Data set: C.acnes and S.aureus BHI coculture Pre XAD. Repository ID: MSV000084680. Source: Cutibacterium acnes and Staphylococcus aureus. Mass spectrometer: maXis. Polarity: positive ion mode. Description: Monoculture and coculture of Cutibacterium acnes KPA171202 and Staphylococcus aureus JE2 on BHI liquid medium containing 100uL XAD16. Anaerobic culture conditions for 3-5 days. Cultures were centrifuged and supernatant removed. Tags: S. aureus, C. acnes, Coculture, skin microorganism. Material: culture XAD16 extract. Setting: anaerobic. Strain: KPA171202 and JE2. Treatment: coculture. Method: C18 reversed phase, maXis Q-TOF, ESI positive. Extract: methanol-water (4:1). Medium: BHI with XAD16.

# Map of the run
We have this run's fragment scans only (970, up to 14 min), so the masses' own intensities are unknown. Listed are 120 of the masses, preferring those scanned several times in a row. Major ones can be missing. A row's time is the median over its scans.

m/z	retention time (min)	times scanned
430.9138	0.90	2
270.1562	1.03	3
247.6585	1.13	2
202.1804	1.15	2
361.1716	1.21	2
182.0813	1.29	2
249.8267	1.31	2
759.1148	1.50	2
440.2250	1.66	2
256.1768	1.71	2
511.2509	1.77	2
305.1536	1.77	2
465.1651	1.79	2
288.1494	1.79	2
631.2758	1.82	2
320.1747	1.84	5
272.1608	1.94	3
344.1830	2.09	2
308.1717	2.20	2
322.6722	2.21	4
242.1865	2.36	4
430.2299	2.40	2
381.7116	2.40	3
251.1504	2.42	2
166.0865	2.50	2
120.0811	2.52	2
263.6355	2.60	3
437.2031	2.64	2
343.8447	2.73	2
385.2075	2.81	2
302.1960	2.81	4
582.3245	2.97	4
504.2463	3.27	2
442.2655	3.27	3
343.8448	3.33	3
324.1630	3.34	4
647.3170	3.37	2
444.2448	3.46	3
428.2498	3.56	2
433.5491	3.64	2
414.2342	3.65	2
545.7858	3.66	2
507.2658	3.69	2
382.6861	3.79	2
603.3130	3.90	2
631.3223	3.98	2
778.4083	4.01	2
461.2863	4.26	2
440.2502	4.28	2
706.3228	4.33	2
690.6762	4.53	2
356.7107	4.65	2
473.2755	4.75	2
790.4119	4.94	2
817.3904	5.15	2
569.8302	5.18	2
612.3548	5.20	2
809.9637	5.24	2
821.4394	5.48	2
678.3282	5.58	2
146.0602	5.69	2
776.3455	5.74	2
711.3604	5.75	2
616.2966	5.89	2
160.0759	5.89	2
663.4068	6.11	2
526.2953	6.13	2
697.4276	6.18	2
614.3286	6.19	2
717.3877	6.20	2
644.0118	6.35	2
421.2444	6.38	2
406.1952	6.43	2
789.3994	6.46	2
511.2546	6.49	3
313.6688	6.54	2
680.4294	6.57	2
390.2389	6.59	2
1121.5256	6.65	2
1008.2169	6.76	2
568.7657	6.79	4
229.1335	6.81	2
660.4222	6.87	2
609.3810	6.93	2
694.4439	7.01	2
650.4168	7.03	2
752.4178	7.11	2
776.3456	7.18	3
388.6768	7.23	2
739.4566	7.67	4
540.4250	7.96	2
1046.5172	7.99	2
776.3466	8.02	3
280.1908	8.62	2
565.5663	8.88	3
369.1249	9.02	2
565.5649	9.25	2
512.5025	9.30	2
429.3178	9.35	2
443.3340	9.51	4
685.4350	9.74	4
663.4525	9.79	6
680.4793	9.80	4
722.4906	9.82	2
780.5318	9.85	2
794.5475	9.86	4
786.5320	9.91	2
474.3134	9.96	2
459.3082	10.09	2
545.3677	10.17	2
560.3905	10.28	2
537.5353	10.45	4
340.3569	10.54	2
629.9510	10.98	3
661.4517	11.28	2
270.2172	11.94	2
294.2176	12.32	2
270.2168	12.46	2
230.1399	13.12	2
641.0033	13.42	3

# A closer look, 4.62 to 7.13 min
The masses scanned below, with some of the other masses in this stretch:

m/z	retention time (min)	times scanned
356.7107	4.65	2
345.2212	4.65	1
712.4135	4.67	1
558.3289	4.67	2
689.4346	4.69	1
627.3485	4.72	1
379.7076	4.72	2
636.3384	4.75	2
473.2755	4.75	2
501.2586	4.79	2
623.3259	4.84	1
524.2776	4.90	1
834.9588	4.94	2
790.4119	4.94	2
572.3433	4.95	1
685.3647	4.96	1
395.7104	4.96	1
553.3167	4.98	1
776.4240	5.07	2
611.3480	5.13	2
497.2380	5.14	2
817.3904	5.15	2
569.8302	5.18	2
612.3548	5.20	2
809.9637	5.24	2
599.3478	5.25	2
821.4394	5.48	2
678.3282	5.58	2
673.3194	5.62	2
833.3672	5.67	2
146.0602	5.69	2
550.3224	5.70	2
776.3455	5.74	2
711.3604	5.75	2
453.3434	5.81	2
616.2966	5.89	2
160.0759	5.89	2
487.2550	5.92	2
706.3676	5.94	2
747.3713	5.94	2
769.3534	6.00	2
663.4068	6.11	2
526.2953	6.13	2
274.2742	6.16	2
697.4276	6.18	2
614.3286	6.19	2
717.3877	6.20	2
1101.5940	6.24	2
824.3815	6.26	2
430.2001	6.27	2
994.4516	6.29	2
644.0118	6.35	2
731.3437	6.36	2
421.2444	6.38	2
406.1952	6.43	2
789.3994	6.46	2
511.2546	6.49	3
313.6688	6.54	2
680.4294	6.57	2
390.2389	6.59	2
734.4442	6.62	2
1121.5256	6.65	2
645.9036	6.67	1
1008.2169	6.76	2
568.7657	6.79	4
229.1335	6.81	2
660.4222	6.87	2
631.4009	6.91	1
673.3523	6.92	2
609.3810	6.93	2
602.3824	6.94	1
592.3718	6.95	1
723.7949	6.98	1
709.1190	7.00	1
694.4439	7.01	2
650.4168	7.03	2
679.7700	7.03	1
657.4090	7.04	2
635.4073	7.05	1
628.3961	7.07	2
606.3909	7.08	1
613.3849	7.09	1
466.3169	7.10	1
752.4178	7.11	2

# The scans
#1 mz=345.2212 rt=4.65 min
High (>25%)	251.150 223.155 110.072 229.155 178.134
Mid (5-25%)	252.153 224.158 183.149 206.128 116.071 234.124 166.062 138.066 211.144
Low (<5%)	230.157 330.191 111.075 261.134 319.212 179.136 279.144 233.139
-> Probably not a sample metabolite as such: magnesium adduct ion, MgC13H34N2O5Na+.

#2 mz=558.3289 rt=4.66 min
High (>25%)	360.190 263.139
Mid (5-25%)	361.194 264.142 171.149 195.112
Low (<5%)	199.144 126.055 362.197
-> Likely CC(C)C(N)C(=O)NC(C(=O)N1CCCC1C(=O)N1CCCC1C(=O)NC(Cc1ccccc1)C(=O)O)C(C)C or a close isomer (C29H43N5O6, [M+H]+). Likely class: Polypeptides.
Fragment ions:
171.149: C9H19N2O+
195.112: C10H15N2O2+
199.144: C10H19N2O2+
263.139: C14H19N2O3+
360.190: C19H26N3O4+

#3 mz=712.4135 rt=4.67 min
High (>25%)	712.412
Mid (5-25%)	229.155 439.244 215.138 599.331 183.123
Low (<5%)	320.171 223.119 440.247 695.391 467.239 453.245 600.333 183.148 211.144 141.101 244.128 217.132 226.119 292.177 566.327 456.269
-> Ion formula probably C35H54N9O7+.
Fragment ions:
183.123: C8H15N4O+
211.144: C11H19N2O2+
215.138: C10H19N2O3+
217.132: C11H15N5+•
223.119: C10H15N4O2+
226.119: C10H16N3O3+
229.155: C11H21N2O3+
244.128: C10H18N3O4+
292.177: C14H22N5O2+
453.245: C20H33N6O6+
467.239: C24H31N6O4+
566.327: C26H44N7O7+
599.331: C29H43N8O6+
695.391: C35H51N8O7+ (NH3 lost)
712.412: precursor

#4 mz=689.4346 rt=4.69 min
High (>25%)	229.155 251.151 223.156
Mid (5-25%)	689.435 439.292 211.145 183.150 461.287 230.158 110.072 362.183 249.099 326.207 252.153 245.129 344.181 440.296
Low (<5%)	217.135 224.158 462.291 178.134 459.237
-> [M+H]+ of C34H56N8O7; a weak lead is CC(C)CC(NC(=O)C1CCCN1C(=O)C(CC(C)C)NC(=O)C1CCCN1C(=O)C(CC(C)C)NC(=O)C(N)Cc1cnc[nH]1)C(=O)O or something close to it.
Possible structures for C34H56N8O7 [M+H]+ (probability):
CC(C)CC(NC(=O)C1CCCN1C(=O)C(CC(C)C)NC(=O)C1CCCN1C(=O)C(CC(C)C)NC(=O)C(N)Cc1cnc[nH]1)C(=O)O: 31%
CC(C)CC(N)C(=O)NC(Cc1cnc[nH]1)C(=O)NC(CC(C)C)C(=O)N1CCCC1C(=O)NC(CC(C)C)C(=O)N1CCCC1C(=O)O: 4%
something else: 65%
Fragment ions:
110.072: C5H8N3+
178.134: C10H16N3+
183.150: C10H19N2O+
211.145: C11H19N2O2+
223.156: C11H19N4O+
229.155: C11H21N2O3+
245.129: C14H17N2O2+
251.151: C12H19N4O2+
326.207: C16H28N3O4+
344.181: C15H26N3O6+
362.183: C17H24N5O4+
461.287: C23H37N6O4+
689.435: precursor

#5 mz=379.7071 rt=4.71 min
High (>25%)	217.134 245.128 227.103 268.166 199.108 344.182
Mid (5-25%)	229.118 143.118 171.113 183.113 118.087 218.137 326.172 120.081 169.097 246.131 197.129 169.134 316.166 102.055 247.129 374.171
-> By mass alone: 171.113 C8H15N2O2+, 169.134 C9H17N2O+, 169.097 C8H13N2O2+, 143.118 C7H15N2O+, 120.081 C8H10N+, 118.087 C5H12NO2+, 102.055 C4H8NO2+. No formula scored well. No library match.

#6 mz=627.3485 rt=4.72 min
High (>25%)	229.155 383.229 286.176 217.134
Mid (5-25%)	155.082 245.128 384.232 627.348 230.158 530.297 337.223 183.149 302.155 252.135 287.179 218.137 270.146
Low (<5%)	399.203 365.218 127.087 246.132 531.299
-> Likely Isoleucine, L-prolyl-phenylalanyl-prolylglycyl-prolyl-, CCC(C)C(NC(=O)C1CCCN1C(=O)CNC(=O)C1CCCN1C(=O)C(Cc1ccccc1)NC(=O)C1CCCN1)C(=O)O or a close isomer (C32H46N6O7, [M+H]+).
Fragment ions:
127.087: C6H11N2O+
155.082: C7H11N2O2+
183.149: C10H19N2O+
217.134: C13H17N2O+
229.155: C11H21N2O3+
245.128: C14H17N2O2+
286.176: C13H24N3O4+
302.155: C21H20NO+
365.218: C18H29N4O4+
383.229: C18H31N4O5+
399.203: C21H27N4O4+
530.297: C27H40N5O6+ (C5H7NO lost)
627.348: precursor

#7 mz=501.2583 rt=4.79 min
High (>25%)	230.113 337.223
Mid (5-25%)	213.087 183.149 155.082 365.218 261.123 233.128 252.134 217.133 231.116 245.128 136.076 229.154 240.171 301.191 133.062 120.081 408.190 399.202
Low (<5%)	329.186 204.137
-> By mass alone: 155.082 C7H11N2O2+, 136.076 C8H10NO+, 120.081 C8H10N+. No formula scored well. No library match.

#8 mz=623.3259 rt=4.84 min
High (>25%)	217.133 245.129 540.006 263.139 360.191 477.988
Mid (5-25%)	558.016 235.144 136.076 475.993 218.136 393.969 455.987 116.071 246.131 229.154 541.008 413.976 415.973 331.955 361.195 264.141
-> By mass alone: 136.076 C8H10NO+, 116.071 C5H10NO2+. Commonly read as 136.076 (tyrosine immonium), though other structures fit. No formula scored well. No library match.

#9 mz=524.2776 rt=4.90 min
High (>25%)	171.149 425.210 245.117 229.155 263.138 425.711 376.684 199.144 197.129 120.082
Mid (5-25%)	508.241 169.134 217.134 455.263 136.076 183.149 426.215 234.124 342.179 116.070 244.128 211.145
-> By mass alone: 171.149 C9H19N2O+, 169.134 C9H17N2O+, 136.076 C8H10NO+, 116.070 C5H10NO2+. No formula scored well. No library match.

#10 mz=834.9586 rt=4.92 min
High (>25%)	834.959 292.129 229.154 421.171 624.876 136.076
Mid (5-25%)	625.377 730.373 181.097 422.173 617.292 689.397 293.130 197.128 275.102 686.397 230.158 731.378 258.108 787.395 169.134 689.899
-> By mass alone: 169.134 C9H17N2O+, 136.076 C8H10NO+. Commonly read as 136.076 (tyrosine immonium), though other structures fit. No formula scored well. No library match.

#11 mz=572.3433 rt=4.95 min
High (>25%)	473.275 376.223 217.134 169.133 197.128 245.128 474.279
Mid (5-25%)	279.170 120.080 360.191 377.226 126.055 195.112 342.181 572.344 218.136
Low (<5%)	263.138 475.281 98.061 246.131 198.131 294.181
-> [M+H]+ of C30H45N5O6; a weak lead is CC(C)CC(NC(=O)C(Cc1ccccc1)NC(=O)C1CCCN1C(=O)C1CCCN1C(=O)C(N)C(C)C)C(=O)O or something close to it. Likely class: Polypeptides.
Fragment ions:
120.080: C8H10N+
126.055: C6H8NO2+
169.133: C9H17N2O+
195.112: C10H15N2O2+
197.128: C10H17N2O2+
217.134: C13H17N2O+
245.128: C14H17N2O2+
263.138: C14H19N2O3+
279.170: C15H23N2O3+
342.181: C19H24N3O3+
360.191: C19H26N3O4+
376.223: C20H30N3O4+
473.275: C25H37N4O5+ (C5H9NO lost)
572.344: precursor

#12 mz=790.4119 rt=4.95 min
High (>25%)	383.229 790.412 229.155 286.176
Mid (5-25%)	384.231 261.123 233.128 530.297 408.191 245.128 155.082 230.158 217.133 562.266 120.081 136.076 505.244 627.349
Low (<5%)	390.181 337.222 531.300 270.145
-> Likely CCC(C)C(NC(=O)C1CCCN1C(=O)CNC(=O)C1CCCN1C(=O)C(Cc1ccccc1)NC(=O)C1CCCN1C(=O)C(N)Cc1ccc(O)cc1)C(=O)O or a close isomer (C41H55N7O9, [M+H]+).
Fragment ions:
120.081: C8H10N+
136.076: C8H10NO+
155.082: C7H11N2O2+
217.133: C13H17N2O+
229.155: C11H21N2O3+
233.128: C13H17N2O2+
245.128: C14H17N2O2+
261.123: C14H17N2O3+
286.176: C13H24N3O4+
390.181: C23H24N3O3+
530.297: C27H40N5O6+
562.266: C30H36N5O6+
627.349: C32H47N6O7+
790.412: precursor

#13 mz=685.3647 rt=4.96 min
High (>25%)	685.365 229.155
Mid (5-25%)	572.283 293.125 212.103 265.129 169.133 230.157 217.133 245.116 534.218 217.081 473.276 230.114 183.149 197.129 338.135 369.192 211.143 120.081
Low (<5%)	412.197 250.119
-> By mass alone: 169.133 C9H17N2O+, 120.081 C8H10N+. No formula scored well. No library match.

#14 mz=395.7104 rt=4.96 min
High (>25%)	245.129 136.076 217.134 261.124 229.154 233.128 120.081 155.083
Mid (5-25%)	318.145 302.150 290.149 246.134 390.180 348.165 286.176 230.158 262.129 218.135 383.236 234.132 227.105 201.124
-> By mass alone: 136.076 C8H10NO+, 120.081 C8H10N+. Commonly read as 136.076 (tyrosine immonium), 120.081 (phenylalanine immonium), though other structures fit. No formula scored well. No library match.

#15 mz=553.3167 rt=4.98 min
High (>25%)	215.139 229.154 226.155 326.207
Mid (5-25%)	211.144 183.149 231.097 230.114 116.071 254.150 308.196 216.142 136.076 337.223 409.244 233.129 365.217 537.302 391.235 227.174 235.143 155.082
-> By mass alone: 136.076 C8H10NO+, 116.071 C5H10NO2+. No formula scored well. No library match.

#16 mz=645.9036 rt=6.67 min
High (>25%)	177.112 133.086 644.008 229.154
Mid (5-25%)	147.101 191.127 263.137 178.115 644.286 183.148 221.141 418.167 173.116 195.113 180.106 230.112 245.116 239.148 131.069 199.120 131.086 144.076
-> By mass alone: 133.086 C6H13O3+, 131.086 C10H11+. Commonly read as 133.086 (polyethylene glycol unit), though other structures fit. No formula scored well. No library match.

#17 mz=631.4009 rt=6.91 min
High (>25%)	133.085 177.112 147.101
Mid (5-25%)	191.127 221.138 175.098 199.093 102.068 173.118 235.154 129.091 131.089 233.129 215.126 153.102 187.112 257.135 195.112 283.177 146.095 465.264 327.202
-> By mass alone: 173.118 C9H17O3+, 129.091 C7H13O2+. No formula scored well. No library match.

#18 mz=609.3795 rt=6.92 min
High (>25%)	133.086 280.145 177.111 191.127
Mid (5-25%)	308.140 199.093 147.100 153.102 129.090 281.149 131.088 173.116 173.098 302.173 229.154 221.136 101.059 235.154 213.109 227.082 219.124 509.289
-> By mass alone: 153.102 C8H13N2O+, 133.086 C6H13O3+. Commonly read as 133.086 (polyethylene glycol unit), though other structures fit. No formula scored well. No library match.

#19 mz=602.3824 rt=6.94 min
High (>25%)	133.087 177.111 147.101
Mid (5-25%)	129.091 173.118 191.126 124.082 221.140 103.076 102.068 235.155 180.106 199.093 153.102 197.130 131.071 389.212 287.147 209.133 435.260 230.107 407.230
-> By mass alone: 131.071 C6H11O3+, 103.076 C5H11O2+. No formula scored well. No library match.

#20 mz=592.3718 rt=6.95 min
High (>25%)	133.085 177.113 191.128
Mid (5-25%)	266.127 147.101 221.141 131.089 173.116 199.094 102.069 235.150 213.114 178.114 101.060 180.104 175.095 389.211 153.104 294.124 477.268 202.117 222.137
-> Ion formula probably C26H58NO11S+.
Fragment ions:
101.060: C5H9O2+
131.089: C7H15S+
133.085: C6H13O3+
147.101: C7H15O3+
173.116: C9H17O3+
177.113: C8H17O4+
180.104: C7H18NO2S+
191.128: C9H19O4+
221.141: C13H19NO2+•

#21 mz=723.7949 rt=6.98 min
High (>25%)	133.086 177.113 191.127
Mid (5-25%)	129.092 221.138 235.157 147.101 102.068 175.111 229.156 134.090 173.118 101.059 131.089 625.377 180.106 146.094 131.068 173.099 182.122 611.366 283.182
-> By mass alone: 173.118 C9H17O3+, 133.086 C6H13O3+. Commonly read as 133.086 (polyethylene glycol unit), though other structures fit. No formula scored well. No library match.

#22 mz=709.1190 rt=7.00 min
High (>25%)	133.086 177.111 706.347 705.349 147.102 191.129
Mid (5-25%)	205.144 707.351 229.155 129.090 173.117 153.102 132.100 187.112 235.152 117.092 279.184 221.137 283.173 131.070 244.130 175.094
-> By mass alone: 147.102 C7H15O3+, 133.086 C6H13O3+, 131.070 C6H11O3+. Commonly read as 133.086 (polyethylene glycol unit), though other structures fit. No formula scored well. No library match.

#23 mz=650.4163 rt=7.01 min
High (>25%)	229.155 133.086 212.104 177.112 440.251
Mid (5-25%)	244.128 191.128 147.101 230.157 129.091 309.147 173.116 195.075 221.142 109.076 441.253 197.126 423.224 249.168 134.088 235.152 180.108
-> By mass alone: 133.086 C6H13O3+, 129.091 C7H13O2+, 109.076 C6H9N2+. Commonly read as 133.086 (polyethylene glycol unit), though other structures fit. No formula scored well. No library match.

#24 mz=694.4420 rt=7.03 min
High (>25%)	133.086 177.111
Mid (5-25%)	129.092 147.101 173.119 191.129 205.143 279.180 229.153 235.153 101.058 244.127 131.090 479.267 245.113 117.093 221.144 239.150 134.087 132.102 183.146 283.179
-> By mass alone: 133.086 C6H13O3+, 129.092 C7H13O2+. Commonly read as 133.086 (polyethylene glycol unit), though other structures fit. No formula scored well. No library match.

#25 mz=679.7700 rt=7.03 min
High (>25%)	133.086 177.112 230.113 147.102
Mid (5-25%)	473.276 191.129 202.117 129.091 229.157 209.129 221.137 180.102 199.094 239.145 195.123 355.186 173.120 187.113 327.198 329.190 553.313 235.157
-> By mass alone: 147.102 C7H15O3+, 133.086 C6H13O3+. Commonly read as 133.086 (polyethylene glycol unit), though other structures fit. No formula scored well. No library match.

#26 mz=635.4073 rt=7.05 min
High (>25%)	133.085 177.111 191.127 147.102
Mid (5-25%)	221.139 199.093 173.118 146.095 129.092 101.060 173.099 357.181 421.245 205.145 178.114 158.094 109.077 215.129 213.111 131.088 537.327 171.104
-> By mass alone: 173.118 C9H17O3+, 147.102 C7H15O3+, 101.060 C5H9O2+. No formula scored well. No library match.

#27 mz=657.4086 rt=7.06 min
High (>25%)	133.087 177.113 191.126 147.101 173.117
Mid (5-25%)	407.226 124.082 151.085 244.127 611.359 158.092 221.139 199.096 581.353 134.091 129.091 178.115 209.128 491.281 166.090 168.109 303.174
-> By mass alone: 158.092 C6H12N3O2+, 133.087 C6H13O3+, 129.091 C7H13O2+. Commonly read as 133.087 (polyethylene glycol unit), though other structures fit. No formula scored well. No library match.

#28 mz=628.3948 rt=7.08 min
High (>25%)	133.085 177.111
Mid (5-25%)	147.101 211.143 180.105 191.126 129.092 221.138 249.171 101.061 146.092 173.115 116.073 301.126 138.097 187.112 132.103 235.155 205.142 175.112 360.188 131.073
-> By mass alone: 147.101 C7H15O3+, 146.092 C5H12N3O2+. Formula candidates: C35H54N3O7+, score 0.13. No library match.

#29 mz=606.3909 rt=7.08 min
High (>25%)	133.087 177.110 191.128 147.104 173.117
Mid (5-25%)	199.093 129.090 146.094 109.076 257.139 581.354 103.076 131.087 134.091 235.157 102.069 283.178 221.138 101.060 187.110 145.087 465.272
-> By mass alone: 109.076 C6H9N2+, 101.060 C5H9O2+. No formula scored well. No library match.

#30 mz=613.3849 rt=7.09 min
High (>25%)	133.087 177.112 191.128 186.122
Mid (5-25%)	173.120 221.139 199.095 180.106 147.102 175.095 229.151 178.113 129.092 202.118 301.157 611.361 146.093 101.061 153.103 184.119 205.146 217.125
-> By mass alone: 153.103 C8H13N2O+, 147.102 C7H15O3+. No formula scored well. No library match.

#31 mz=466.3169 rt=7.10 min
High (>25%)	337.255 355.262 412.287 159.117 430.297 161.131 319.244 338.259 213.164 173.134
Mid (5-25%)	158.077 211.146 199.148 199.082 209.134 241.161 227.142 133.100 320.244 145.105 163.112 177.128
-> Composition C26H44NO6+; not identified further. This scan alone may not settle the call.

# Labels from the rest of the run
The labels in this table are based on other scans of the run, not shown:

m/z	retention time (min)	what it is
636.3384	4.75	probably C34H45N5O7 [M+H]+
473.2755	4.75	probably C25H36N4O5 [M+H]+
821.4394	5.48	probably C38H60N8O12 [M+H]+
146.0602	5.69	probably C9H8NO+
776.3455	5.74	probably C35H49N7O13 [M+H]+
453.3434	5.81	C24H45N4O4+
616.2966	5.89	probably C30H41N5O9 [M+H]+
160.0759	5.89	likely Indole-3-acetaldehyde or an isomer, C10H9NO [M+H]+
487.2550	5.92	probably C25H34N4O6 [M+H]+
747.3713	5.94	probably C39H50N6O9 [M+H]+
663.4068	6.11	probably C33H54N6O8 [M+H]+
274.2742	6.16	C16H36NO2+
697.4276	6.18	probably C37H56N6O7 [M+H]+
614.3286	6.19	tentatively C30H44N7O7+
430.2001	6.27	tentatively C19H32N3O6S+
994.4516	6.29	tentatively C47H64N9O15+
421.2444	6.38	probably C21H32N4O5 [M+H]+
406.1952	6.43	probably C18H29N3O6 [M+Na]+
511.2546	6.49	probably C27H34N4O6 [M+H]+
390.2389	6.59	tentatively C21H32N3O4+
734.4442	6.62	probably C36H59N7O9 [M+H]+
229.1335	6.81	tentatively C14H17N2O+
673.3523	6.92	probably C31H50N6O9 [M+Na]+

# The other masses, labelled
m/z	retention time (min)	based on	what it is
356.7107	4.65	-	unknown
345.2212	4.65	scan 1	probably a magnesium adduct ion
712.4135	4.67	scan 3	tentatively C35H54N9O7+
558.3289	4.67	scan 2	likely CC(C)C(N)C(=O)NC(C(=O)N1CCCC1C(=O)N1CCCC1C(=O)NC(Cc1ccccc1)C(=O)O)C(C)C or an isomer, C29H43N5O6 [M+H]+
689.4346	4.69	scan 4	tentatively CC(C)CC(NC(=O)C1CCCN1C(=O)C(CC(C)C)NC(=O)C1CCCN1C(=O)C(CC(C)C)NC(=O)C(N)Cc1cnc[nH]1)C(=O)O or an isomer, C34H56N8O7 [M+H]+
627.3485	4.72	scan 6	likely Isoleucine, L-prolyl-phenylalanyl-prolylglycyl-prolyl- or an isomer, C32H46N6O7 [M+H]+
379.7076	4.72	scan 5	unknown
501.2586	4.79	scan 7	unknown
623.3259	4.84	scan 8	unknown
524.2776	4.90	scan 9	unknown
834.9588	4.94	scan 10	unknown
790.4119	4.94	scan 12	likely CCC(C)C(NC(=O)C1CCCN1C(=O)CNC(=O)C1CCCN1C(=O)C(Cc1ccccc1)NC(=O)C1CCCN1C(=O)C(N)Cc1ccc(O)cc1)C(=O)O or an isomer, C41H55N7O9 [M+H]+
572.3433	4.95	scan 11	tentatively CC(C)CC(NC(=O)C(Cc1ccccc1)NC(=O)C1CCCN1C(=O)C1CCCN1C(=O)C(N)C(C)C)C(=O)O or an isomer, C30H45N5O6 [M+H]+
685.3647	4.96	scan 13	unknown
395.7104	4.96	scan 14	unknown
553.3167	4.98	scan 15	unknown
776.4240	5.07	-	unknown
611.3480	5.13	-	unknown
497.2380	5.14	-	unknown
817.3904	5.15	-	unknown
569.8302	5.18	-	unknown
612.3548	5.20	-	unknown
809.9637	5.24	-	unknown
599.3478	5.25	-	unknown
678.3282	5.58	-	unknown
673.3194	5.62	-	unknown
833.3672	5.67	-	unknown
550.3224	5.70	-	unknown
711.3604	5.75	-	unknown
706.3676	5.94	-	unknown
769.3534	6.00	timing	probably [M+Na]+ of the molecule that gives 747.3713 (C39H50N6O9)
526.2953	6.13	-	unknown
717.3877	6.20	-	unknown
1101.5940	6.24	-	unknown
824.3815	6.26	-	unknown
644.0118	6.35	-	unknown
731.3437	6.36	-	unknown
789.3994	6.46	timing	probably [2M+Na]+ of the molecule that gives 406.1952 (C18H29N3O6)
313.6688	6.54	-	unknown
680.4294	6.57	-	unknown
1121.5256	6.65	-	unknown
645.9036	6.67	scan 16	unknown
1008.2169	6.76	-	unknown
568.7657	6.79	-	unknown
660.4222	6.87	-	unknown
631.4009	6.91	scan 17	unknown
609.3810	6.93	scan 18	unknown
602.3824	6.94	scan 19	unknown
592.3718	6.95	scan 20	tentatively C26H58NO11S+
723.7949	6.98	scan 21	unknown
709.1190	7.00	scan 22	unknown
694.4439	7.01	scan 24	unknown
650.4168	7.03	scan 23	unknown
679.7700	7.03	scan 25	unknown
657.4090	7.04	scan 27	unknown
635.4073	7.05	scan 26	unknown
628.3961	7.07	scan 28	unknown
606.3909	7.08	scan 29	unknown
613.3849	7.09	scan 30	unknown
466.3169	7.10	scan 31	probably C26H44NO6+
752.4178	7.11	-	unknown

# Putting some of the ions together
- At 5.94 min, 2 masses probably come from one molecule, C39H50N6O9: 747.3713 [M+H]+ and 769.3534 [M+Na]+.
- At 6.43 min, 2 masses probably come from one molecule, C18H29N3O6: 406.1952 [M+Na]+ and 789.3994 [2M+Na]+.